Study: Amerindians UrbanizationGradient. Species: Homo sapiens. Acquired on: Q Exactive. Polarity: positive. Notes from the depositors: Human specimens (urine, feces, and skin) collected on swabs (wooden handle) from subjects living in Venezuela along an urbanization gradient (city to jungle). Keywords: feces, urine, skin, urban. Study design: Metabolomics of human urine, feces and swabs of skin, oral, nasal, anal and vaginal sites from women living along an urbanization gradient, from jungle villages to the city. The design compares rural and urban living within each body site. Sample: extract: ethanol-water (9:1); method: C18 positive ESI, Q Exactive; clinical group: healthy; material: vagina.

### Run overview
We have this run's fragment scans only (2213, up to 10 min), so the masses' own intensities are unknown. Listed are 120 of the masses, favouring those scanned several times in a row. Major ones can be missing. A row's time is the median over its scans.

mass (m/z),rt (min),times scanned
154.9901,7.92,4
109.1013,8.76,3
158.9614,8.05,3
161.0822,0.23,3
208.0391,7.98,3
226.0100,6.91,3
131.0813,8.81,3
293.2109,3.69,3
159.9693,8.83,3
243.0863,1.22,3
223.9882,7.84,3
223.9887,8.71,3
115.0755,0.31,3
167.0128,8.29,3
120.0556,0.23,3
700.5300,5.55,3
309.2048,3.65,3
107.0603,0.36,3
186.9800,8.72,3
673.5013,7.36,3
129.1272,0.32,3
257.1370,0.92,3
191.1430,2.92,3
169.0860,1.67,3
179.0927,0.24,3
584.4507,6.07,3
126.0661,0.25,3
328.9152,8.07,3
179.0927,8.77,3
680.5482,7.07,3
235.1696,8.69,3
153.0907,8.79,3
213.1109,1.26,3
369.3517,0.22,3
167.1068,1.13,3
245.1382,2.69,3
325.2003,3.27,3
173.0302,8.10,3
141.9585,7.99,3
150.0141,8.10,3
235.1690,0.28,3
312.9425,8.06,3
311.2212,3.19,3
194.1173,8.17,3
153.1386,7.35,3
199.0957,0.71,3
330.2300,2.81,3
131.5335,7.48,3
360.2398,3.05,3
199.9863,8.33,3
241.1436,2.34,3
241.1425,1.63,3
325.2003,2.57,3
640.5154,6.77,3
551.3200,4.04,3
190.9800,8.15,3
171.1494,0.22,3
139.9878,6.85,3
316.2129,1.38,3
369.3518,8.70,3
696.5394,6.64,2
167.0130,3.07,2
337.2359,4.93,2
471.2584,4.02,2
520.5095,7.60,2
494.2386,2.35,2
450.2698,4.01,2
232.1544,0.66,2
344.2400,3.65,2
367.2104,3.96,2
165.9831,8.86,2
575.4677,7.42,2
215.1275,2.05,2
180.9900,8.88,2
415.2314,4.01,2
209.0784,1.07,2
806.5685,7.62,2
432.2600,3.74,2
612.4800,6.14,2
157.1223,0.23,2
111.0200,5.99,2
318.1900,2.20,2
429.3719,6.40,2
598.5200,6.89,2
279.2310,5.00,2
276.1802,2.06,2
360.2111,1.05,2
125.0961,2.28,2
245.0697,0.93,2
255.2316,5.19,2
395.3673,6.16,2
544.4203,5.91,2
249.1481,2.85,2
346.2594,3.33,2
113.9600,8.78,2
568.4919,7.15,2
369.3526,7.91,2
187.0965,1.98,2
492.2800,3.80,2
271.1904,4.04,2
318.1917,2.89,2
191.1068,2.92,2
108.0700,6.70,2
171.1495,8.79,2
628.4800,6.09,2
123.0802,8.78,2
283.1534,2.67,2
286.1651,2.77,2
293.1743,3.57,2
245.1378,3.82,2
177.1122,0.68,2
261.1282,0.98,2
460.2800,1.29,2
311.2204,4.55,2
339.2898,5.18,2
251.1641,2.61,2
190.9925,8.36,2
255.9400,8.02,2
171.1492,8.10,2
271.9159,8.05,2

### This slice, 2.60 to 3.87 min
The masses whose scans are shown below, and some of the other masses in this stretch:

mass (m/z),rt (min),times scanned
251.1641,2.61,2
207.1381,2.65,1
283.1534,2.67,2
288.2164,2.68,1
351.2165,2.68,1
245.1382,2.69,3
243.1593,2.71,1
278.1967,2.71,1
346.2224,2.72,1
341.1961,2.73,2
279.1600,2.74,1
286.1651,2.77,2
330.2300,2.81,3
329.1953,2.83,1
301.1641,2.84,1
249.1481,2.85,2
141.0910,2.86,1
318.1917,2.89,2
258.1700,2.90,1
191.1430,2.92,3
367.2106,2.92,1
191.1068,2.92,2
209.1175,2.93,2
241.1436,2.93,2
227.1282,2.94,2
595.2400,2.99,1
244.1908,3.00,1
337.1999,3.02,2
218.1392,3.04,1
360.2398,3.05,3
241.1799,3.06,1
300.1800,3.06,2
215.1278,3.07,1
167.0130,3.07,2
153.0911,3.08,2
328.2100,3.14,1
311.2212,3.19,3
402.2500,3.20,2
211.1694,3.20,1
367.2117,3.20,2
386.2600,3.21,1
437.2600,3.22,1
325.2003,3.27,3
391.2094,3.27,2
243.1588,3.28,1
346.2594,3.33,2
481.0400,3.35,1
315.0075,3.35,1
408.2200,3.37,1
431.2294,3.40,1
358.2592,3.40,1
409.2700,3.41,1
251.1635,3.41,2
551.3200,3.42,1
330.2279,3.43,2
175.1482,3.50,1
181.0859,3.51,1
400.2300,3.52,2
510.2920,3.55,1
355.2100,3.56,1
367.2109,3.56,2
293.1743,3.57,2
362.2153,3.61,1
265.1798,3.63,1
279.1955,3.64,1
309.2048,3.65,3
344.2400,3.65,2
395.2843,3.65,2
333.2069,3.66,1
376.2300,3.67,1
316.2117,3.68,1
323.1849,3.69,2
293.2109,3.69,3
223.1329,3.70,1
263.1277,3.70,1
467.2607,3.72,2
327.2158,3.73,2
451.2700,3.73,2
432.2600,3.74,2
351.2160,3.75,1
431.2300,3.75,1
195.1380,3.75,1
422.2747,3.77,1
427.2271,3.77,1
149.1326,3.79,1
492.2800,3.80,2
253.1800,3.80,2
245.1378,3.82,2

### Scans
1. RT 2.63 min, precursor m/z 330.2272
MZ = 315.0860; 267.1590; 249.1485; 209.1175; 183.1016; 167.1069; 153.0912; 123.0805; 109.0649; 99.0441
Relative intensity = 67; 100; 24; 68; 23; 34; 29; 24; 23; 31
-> Best ion formula, uncertain: C17H32NO5+. A better scan would help confirm this. Confidence 0.84.
Candidates for C17H28O5 [M+NH4]+, with the chance of each: 0.15 Arteether, CCOC1OC2OC3(C)CCC4C(C)CCC(C1C)C24OO3; 0.03 C=CC(C)(O)CCC=C(CCC(O)C(=C)CO)COC(C)=O; 0.03 CC(=O)OCC(C)C1CCC(C)C2CCC3(C)OCC21OO3; 0.79 none of these
Annotated peaks: m/z 267.1590 C15H23O4+; m/z 249.1485 C15H21O3+; m/z 183.1016 C10H15O3+; m/z 167.1069 C10H15O2+; m/z 153.0912 C9H13O2+; m/z 109.0649 C7H9O+; m/z 99.0441 C5H7O2+

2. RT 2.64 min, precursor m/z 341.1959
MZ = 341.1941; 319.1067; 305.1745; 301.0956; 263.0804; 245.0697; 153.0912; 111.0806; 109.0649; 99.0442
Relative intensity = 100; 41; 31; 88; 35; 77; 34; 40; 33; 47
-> Best ion formula, uncertain: C18H29O6+. A better scan would help confirm this. Confidence 0.86.
Annotated peaks: m/z 341.1941 C18H29O6+ precursor; m/z 305.1745 C18H25O4+; m/z 153.0912 C9H13O2+; m/z 111.0806 C7H11O+; m/z 109.0649 C7H9O+; m/z 99.0442 C5H7O2+

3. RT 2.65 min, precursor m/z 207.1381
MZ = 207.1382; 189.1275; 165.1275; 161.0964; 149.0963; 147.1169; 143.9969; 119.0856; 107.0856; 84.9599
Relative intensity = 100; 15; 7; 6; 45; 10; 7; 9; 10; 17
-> The ion is C13H19O2+. Confidence 1.00.
Annotated peaks: m/z 207.1382 C13H19O2+ precursor; m/z 189.1275 C13H17O+; m/z 165.1275 C11H17O+; m/z 161.0964 C11H13O+; m/z 147.1169 C11H15+; m/z 119.0856 C9H11+; m/z 107.0856 C8H11+

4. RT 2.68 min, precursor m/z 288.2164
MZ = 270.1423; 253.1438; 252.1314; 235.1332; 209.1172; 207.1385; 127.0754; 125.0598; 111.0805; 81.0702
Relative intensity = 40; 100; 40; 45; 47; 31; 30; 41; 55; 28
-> Best ion formula, uncertain: C15H30NO4+. A better scan would help confirm this. Confidence 0.75.
Annotated peaks: m/z 207.1385 C13H19O2+; m/z 127.0754 C7H11O2+; m/z 125.0598 C7H9O2+; m/z 111.0805 C7H11O+; m/z 81.0702 C6H9+

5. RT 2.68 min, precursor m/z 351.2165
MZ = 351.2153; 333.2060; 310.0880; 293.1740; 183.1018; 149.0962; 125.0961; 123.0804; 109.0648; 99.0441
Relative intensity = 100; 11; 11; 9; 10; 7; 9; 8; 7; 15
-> The ion is C20H31O5+. A better scan would help confirm this. Confidence 0.98.
Annotated peaks: m/z 351.2153 C20H31O5+ precursor; m/z 333.2060 C20H29O4+; m/z 293.1740 C17H25O4+; m/z 183.1018 C10H15O3+; m/z 109.0648 C7H9O+; m/z 99.0441 C5H7O2+

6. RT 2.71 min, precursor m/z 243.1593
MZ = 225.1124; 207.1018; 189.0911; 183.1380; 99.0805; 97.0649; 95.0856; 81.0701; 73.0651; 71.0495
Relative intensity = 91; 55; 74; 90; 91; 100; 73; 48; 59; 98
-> Ion C13H23O4+, likely [M+H]+ of C13H22O4; structure open. Confidence 0.87.
Annotated peaks: m/z 183.1380 C11H19O2+; m/z 99.0805 C6H11O+; m/z 97.0649 C6H9O+; m/z 95.0856 C7H11+; m/z 81.0701 C6H9+; m/z 73.0651 C4H9O+; m/z 71.0495 C4H7O+

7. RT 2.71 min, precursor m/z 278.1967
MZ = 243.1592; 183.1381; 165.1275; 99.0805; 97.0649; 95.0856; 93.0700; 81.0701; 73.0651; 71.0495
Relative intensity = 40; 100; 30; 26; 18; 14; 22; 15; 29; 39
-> Ion C13H28NO5+, likely [M+NH4]+ of C13H24O5; structure open. Confidence 0.98.
Annotated peaks: m/z 243.1592 C13H23O4+; m/z 183.1381 C11H19O2+; m/z 165.1275 C11H17O+; m/z 99.0805 C6H11O+; m/z 97.0649 C6H9O+; m/z 95.0856 C7H11+; m/z 93.0700 C7H9+; m/z 81.0701 C6H9+; m/z 73.0651 C4H9O+; m/z 71.0495 C4H7O+

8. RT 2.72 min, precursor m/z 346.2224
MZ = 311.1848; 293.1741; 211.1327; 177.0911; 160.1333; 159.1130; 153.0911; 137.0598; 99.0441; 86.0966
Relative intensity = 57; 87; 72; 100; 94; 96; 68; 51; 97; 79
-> Best ion formula, uncertain: C17H32NO6+. A better scan would help confirm this. Confidence 0.79.
Annotated peaks: m/z 311.1848 C17H27O5+; m/z 293.1741 C17H25O4+; m/z 211.1327 C12H19O3+; m/z 177.0911 C11H13O2+; m/z 160.1333 C8H18NO2+; m/z 153.0911 C9H13O2+; m/z 137.0598 C8H9O2+; m/z 99.0441 C5H7O2+

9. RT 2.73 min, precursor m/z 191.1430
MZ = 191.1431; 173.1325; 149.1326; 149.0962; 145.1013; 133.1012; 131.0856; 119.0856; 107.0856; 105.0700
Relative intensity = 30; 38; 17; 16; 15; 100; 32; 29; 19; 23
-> The ion is C13H19O+. Confidence 1.00.
Annotated peaks: m/z 191.1431 C13H19O+ precursor; m/z 173.1325 C13H17+; m/z 149.1326 C11H17+; m/z 145.1013 C11H13+; m/z 131.0856 C10H11+; m/z 119.0856 C9H11+; m/z 107.0856 C8H11+; m/z 105.0700 C8H9+

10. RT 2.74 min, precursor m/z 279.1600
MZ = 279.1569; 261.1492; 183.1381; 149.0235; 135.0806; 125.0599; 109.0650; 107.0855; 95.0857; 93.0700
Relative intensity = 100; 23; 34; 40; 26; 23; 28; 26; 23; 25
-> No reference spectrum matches. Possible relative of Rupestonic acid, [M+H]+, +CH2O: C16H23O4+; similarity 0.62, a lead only. Candidate ion formulas, none certain: C16H23O4+ 0.89. If C16H23O4+: peaks explained: 261.1492 C16H21O3+, 183.1381 C11H19O2+, 149.0235 C8H5O3+, 125.0599 C7H9O2+, 109.0650 C7H9O+, 107.0855 C8H11+, 95.0857 C7H11+, 93.0700 C7H9+. Neutral losses: H2O to 261.1492.

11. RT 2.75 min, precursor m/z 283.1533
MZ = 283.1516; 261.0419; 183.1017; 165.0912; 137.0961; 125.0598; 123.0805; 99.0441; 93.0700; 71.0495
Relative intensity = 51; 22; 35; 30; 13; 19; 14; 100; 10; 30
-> Comes out with scan 7, and the two masses fit one molecule, C13H24O5, as [M+NH4]+ there and [M+Na]+ here. Going by this scan only: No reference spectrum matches. Candidate ion formulas, none certain: C15H23O5+ 0.84. If C15H23O5+: fragment formulas: 183.1017 C10H15O3+, 165.0912 C10H13O2+, 137.0961 C9H13O+, 125.0598 C7H9O2+, 99.0441 C5H7O2+, 93.0700 C7H9+, 71.0495 C4H7O+. Neutral losses: C6H10O4 to 137.0961.

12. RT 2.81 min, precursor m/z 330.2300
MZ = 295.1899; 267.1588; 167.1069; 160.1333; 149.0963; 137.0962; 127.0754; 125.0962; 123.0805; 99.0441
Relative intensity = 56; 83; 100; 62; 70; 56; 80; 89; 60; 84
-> The ion is C17H32NO5+. Confidence 0.94.
Annotated peaks: m/z 295.1899 C17H27O4+; m/z 267.1588 C15H23O4+; m/z 167.1069 C10H15O2+; m/z 160.1333 C8H18NO2+; m/z 137.0962 C9H13O+; m/z 127.0754 C7H11O2+; m/z 99.0441 C5H7O2+

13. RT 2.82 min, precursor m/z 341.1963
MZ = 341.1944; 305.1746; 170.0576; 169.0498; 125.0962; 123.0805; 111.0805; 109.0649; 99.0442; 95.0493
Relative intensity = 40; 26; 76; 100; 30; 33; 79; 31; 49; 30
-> Ion C18H29O6+, likely [M+H]+ of C18H28O6; structure open. Confidence 0.95.
Annotated peaks: m/z 341.1944 C18H29O6+ precursor; m/z 305.1746 C18H25O4+; m/z 170.0576 C8H10O4+•; m/z 169.0498 C8H9O4+; m/z 111.0805 C7H11O+; m/z 109.0649 C7H9O+; m/z 99.0442 C5H7O2+; m/z 95.0493 C6H7O+

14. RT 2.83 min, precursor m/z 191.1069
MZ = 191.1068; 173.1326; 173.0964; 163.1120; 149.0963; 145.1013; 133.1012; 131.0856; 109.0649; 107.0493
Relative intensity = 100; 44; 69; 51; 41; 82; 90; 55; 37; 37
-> The ion is C12H15O2+. Confidence 1.00.
Annotated peaks: m/z 191.1068 C12H15O2+ precursor; m/z 173.0964 C12H13O+; m/z 163.1120 C11H15O+; m/z 145.1013 C11H13+; m/z 131.0856 C10H11+; m/z 109.0649 C7H9O+; m/z 107.0493 C7H7O+

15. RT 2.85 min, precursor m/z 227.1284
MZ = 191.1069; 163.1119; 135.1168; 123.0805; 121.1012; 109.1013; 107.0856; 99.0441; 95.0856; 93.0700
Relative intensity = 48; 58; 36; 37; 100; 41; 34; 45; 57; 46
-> The ion is C12H19O4+. Confidence 1.00.
Annotated peaks: m/z 191.1069 C12H15O2+; m/z 163.1119 C11H15O+; m/z 135.1168 C10H15+; m/z 109.1013 C8H13+; m/z 107.0856 C8H11+; m/z 99.0441 C5H7O2+; m/z 95.0856 C7H11+; m/z 93.0700 C7H9+

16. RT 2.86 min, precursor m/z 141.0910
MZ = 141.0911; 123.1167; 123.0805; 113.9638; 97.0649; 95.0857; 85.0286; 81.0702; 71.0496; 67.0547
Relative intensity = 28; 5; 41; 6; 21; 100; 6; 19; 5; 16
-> The ion is C8H13O2+. Confidence 1.00.
Annotated peaks: m/z 141.0911 C8H13O2+ precursor; m/z 97.0649 C6H9O+; m/z 95.0857 C7H11+; m/z 85.0286 C4H5O2+; m/z 81.0702 C6H9+; m/z 71.0496 C4H7O+; m/z 67.0547 C5H7+

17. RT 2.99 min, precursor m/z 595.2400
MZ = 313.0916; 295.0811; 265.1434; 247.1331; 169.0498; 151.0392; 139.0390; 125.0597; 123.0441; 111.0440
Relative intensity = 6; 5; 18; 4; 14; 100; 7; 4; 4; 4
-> Best ion formula, uncertain: C29H39O13+. Confidence 0.81.
Annotated peaks: m/z 313.0916 C14H17O8+; m/z 295.0811 C14H15O7+; m/z 265.1434 C15H21O4+; m/z 247.1331 C15H19O3+; m/z 169.0498 C8H9O4+; m/z 151.0392 C8H7O3+; m/z 139.0390 C7H7O3+; m/z 123.0441 C7H7O2+; m/z 111.0440 C6H7O2+

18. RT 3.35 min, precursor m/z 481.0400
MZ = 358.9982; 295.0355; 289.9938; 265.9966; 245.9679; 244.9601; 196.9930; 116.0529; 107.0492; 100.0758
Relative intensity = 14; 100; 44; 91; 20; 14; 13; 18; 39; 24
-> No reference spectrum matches. Candidate ion formulas, none certain: C15H19N2O12P2+ 0.18.

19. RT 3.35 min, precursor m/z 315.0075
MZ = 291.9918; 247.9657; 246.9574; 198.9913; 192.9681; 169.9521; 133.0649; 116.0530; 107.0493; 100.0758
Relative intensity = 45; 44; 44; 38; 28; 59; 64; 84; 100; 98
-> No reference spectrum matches. Formula: undetermined.

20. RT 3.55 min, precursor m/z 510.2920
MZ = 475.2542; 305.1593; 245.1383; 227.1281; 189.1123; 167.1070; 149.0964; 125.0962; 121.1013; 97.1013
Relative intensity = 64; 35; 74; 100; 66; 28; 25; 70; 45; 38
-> Ion C23H44NO11+, likely [M+NH4]+ of C23H40O11; structure open. Confidence 1.00.
Annotated peaks: m/z 475.2542 C23H39O10+; m/z 305.1593 C14H25O7+; m/z 245.1383 C12H21O5+; m/z 227.1281 C12H19O4+; m/z 189.1123 C9H17O4+; m/z 167.1070 C10H15O2+; m/z 97.1013 C7H13+

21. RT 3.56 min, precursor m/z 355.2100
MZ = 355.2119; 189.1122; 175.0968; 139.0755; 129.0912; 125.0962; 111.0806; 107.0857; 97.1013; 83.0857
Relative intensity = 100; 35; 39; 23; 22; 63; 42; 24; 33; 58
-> Best ion formula, uncertain: C19H31O6+. Confidence 0.88.
Annotated peaks: m/z 355.2119 C19H31O6+ precursor; m/z 189.1122 C9H17O4+; m/z 175.0968 C8H15O4+; m/z 139.0755 C8H11O2+; m/z 129.0912 C7H13O2+; m/z 111.0806 C7H11O+; m/z 107.0857 C8H11+; m/z 97.1013 C7H13+; m/z 83.0857 C6H11+

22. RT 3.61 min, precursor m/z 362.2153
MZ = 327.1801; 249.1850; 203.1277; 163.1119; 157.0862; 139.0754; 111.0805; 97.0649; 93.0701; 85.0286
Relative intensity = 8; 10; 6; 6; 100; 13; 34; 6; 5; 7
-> Ion C17H32NO7+, likely [M+NH4]+ of C17H28O7; structure open. Confidence 0.97.
Candidates for C17H28O7 [M+NH4]+, with the chance of each: 0.28 Monic acid A, CC(=CC(=O)O)CC1OCC(CC2OC2C(C)C(C)O)C(O)C1O; 0.72 none of these
Annotated peaks: m/z 327.1801 C17H27O6+; m/z 249.1850 C16H25O2+; m/z 203.1277 C10H19O4+; m/z 163.1119 C11H15O+; m/z 157.0862 C8H13O3+; m/z 139.0754 C8H11O2+; m/z 111.0805 C7H11O+; m/z 97.0649 C6H9O+; m/z 93.0701 C7H9+; m/z 85.0286 C4H5O2+

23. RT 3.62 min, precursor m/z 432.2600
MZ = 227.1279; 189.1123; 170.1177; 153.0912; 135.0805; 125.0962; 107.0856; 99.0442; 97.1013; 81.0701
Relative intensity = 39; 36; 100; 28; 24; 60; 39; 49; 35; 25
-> Ion C21H38NO8+, likely [M+H]+ of C21H37NO8; structure open. Confidence 0.90.
Annotated peaks: m/z 227.1279 C12H19O4+; m/z 189.1123 C9H17O4+; m/z 170.1177 C9H16NO2+; m/z 153.0912 C9H13O2+; m/z 107.0856 C8H11+; m/z 99.0442 C5H7O2+; m/z 97.1013 C7H13+; m/z 81.0701 C6H9+

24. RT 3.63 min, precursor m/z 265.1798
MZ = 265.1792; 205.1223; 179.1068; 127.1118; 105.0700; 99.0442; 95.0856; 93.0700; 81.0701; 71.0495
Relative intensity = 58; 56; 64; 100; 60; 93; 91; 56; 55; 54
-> The ion is C16H25O3+. Confidence 0.98.
Annotated peaks: m/z 265.1792 C16H25O3+ precursor; m/z 205.1223 C13H17O2+; m/z 179.1068 C11H15O2+; m/z 127.1118 C8H15O+; m/z 105.0700 C8H9+; m/z 99.0442 C5H7O2+; m/z 95.0856 C7H11+; m/z 93.0700 C7H9+; m/z 81.0701 C6H9+; m/z 71.0495 C4H7O+

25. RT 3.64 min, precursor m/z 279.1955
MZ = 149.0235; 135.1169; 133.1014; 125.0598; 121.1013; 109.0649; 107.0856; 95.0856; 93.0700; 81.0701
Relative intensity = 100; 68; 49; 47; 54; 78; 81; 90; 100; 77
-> Ion C17H27O3+, likely [M+H]+ of C17H26O3; structure open. Confidence 0.86.
Annotated peaks: m/z 135.1169 C10H15+; m/z 125.0598 C7H9O2+; m/z 109.0649 C7H9O+; m/z 107.0856 C8H11+; m/z 95.0856 C7H11+; m/z 93.0700 C7H9+; m/z 81.0701 C6H9+

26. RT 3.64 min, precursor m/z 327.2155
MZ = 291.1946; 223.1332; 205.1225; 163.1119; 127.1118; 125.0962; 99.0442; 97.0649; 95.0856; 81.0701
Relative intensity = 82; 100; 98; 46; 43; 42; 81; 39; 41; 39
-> The ion is C18H31O5+. Confidence 0.96.
Annotated peaks: m/z 291.1946 C18H27O3+; m/z 223.1332 C13H19O3+; m/z 163.1119 C11H15O+; m/z 127.1118 C8H15O+; m/z 99.0442 C5H7O2+; m/z 97.0649 C6H9O+; m/z 95.0856 C7H11+; m/z 81.0701 C6H9+

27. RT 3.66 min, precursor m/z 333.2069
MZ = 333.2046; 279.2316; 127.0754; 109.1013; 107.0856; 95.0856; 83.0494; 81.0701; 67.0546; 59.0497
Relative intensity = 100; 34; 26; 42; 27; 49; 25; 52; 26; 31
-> The ion is C20H29O4+. Confidence 1.00.
Annotated peaks: m/z 333.2046 C20H29O4+ precursor; m/z 127.0754 C7H11O2+; m/z 109.1013 C8H13+; m/z 107.0856 C8H11+; m/z 95.0856 C7H11+; m/z 83.0494 C5H7O+; m/z 81.0701 C6H9+; m/z 67.0546 C5H7+; m/z 59.0497 C3H7O+

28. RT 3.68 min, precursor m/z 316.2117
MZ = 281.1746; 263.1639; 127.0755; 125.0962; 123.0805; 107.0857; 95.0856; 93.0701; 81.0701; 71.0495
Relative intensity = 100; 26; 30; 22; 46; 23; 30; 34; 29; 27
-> Ion C16H30NO5+, likely [M+NH4]+ of C16H26O5; structure open. Confidence 0.99.
Annotated peaks: m/z 281.1746 C16H25O4+; m/z 263.1639 C16H23O3+; m/z 127.0755 C7H11O2+; m/z 107.0857 C8H11+; m/z 95.0856 C7H11+; m/z 93.0701 C7H9+; m/z 81.0701 C6H9+; m/z 71.0495 C4H7O+

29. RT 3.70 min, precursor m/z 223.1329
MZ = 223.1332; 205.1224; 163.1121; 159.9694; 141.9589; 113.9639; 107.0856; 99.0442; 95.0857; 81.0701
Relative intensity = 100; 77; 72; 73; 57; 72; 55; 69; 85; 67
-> The ion is C13H19O3+. Confidence 0.91.
Annotated peaks: m/z 223.1332 C13H19O3+ precursor; m/z 205.1224 C13H17O2+; m/z 163.1121 C11H15O+; m/z 107.0856 C8H11+; m/z 99.0442 C5H7O2+; m/z 95.0857 C7H11+; m/z 81.0701 C6H9+

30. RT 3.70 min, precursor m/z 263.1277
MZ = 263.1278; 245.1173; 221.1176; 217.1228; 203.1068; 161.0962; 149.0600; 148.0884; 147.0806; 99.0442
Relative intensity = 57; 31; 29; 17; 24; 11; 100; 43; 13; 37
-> The ion is C15H19O4+. Confidence 1.00.
Annotated peaks: m/z 263.1278 C15H19O4+ precursor; m/z 245.1173 C15H17O3+; m/z 221.1176 C13H17O3+; m/z 217.1228 C14H17O2+; m/z 203.1068 C13H15O2+; m/z 161.0962 C11H13O+; m/z 149.0600 C9H9O2+; m/z 148.0884 C10H12O+•; m/z 147.0806 C10H11O+; m/z 99.0442 C5H7O2+

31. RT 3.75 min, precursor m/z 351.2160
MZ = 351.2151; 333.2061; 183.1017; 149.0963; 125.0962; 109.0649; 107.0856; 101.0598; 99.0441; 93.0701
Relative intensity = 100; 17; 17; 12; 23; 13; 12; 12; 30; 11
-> The ion is C20H31O5+. Confidence 1.00.
Annotated peaks: m/z 351.2151 C20H31O5+ precursor; m/z 333.2061 C20H29O4+; m/z 183.1017 C10H15O3+; m/z 109.0649 C7H9O+; m/z 107.0856 C8H11+; m/z 101.0598 C5H9O2+; m/z 99.0441 C5H7O2+; m/z 93.0701 C7H9+

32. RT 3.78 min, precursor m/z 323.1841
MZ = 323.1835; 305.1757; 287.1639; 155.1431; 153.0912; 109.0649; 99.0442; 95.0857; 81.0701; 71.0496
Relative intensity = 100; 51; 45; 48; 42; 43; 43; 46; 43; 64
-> The ion is C18H27O5+. A better scan would help confirm this. Confidence 0.96.
Annotated peaks: m/z 323.1835 C18H27O5+ precursor; m/z 305.1757 C18H25O4+; m/z 287.1639 C18H23O3+; m/z 155.1431 C10H19O+; m/z 153.0912 C9H13O2+; m/z 109.0649 C7H9O+; m/z 99.0442 C5H7O2+; m/z 95.0857 C7H11+; m/z 81.0701 C6H9+; m/z 71.0496 C4H7O+

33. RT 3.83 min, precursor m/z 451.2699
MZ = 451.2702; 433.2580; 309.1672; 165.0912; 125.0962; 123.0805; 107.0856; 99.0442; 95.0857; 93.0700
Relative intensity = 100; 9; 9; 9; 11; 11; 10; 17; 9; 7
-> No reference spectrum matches. Candidate ion formulas, none certain: C26H35N4O3+ 0.41. Neutral losses: H2O to 433.2580. Low-mass fragments fit 107.0856 C8H11+, 95.0857 C7H11+, 93.0700 C7H9+.

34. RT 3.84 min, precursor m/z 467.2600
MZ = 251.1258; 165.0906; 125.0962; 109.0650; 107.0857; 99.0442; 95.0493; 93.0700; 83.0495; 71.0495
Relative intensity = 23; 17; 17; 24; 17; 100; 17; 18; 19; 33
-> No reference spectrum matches. Candidate ion formulas, none certain: C23H40NaO8+ 0.11; C20H39N2O10+ 0.09. Low-mass fragments fit 107.0857 C8H11+, 93.0700 C7H9+.

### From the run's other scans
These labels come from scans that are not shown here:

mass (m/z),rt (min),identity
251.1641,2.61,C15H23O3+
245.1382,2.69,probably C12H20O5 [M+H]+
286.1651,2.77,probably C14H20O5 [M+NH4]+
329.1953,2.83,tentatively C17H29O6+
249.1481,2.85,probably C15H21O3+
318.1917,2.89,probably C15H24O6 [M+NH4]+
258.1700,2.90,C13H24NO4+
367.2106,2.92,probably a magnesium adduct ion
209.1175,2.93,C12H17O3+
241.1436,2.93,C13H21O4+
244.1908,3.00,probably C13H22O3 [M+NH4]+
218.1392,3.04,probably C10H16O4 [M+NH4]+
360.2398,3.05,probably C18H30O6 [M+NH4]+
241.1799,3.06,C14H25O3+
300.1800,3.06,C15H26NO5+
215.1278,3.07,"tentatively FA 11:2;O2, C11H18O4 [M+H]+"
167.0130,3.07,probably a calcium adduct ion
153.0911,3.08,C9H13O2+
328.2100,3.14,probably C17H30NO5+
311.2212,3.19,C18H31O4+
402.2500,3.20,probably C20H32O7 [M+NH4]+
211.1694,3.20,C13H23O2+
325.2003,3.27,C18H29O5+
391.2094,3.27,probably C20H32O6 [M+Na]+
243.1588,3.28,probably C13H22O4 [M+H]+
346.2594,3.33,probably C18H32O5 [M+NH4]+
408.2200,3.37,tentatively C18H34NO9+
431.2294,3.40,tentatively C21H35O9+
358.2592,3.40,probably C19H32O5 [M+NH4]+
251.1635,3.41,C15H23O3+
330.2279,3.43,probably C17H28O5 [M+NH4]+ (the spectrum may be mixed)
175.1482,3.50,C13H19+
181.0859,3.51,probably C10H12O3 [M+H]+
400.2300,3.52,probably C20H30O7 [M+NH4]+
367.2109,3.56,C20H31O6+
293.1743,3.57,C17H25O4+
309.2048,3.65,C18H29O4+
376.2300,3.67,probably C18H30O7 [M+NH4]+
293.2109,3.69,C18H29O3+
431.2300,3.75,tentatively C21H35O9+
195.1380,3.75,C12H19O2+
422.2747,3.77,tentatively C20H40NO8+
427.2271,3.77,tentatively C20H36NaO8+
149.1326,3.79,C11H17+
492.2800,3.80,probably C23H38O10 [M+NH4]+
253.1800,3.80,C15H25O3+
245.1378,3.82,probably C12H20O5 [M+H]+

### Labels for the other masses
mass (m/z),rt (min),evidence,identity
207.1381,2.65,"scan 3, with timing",probably [M+H-2H2O]+ of the molecule that gives 243.1593 (C13H22O4)
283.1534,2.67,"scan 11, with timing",probably [M+Na]+ of the molecule that gives 278.1967 (C13H24O5)
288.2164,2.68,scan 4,tentatively C15H30NO4+
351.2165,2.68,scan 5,probably C20H31O5+
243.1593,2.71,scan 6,probably C13H22O4 [M+H]+
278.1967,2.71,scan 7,probably C13H24O5 [M+NH4]+
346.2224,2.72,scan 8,tentatively C17H32NO6+
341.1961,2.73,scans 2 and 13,probably C18H28O6 [M+H]+
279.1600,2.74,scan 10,not assigned
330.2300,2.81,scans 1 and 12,tentatively C17H32NO5+
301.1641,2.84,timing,probably [M+H]+ of the molecule that gives 318.1917 (C15H24O6)
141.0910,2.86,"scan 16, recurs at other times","C8H13O2+ (perhaps background, or a peak's tail)"
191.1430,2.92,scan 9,C13H19O+
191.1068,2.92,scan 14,C12H15O2+
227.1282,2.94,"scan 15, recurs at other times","C12H19O4+ (perhaps background, or a peak's tail)"
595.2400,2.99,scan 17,tentatively C29H39O13+
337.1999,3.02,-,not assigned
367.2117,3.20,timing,probably [M+H-H2O]+ of the molecule that gives 402.2500 (C20H32O7)
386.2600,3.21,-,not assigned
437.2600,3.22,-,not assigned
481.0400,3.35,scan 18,not assigned
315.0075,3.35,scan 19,not assigned
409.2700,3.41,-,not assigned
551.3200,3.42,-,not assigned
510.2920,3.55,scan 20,probably C23H40O11 [M+NH4]+
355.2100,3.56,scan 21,tentatively C19H31O6+
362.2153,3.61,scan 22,probably C17H28O7 [M+NH4]+
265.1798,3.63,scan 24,C16H25O3+
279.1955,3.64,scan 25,probably C17H26O3 [M+H]+
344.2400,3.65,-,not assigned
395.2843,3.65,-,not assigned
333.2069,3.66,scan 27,C20H29O4+
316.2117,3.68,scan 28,probably C16H26O5 [M+NH4]+
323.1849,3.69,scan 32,probably C18H27O5+
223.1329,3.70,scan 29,C13H19O3+
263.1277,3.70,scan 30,C15H19O4+
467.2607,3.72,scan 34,not assigned
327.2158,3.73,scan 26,C18H31O5+
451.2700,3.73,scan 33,not assigned
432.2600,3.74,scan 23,probably C21H37NO8 [M+H]+
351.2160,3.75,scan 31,C20H31O5+

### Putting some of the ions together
- At 2.71 min, 2 masses probably come from one molecule, C13H22O4: 243.1593 [M+H]+ and 207.1381 [M+H-2H2O]+.
- At 2.71 min, 2 masses probably come from one molecule, C13H24O5: 278.1967 [M+NH4]+ and 283.1534 [M+Na]+.
- At 2.89 min, 2 masses probably come from one molecule, C15H24O6: 318.1917 [M+NH4]+ and 301.1641 [M+H]+.
- At 3.20 min, 2 masses probably come from one molecule, C20H32O7: 402.2500 [M+NH4]+ and 367.2117 [M+H-H2O]+.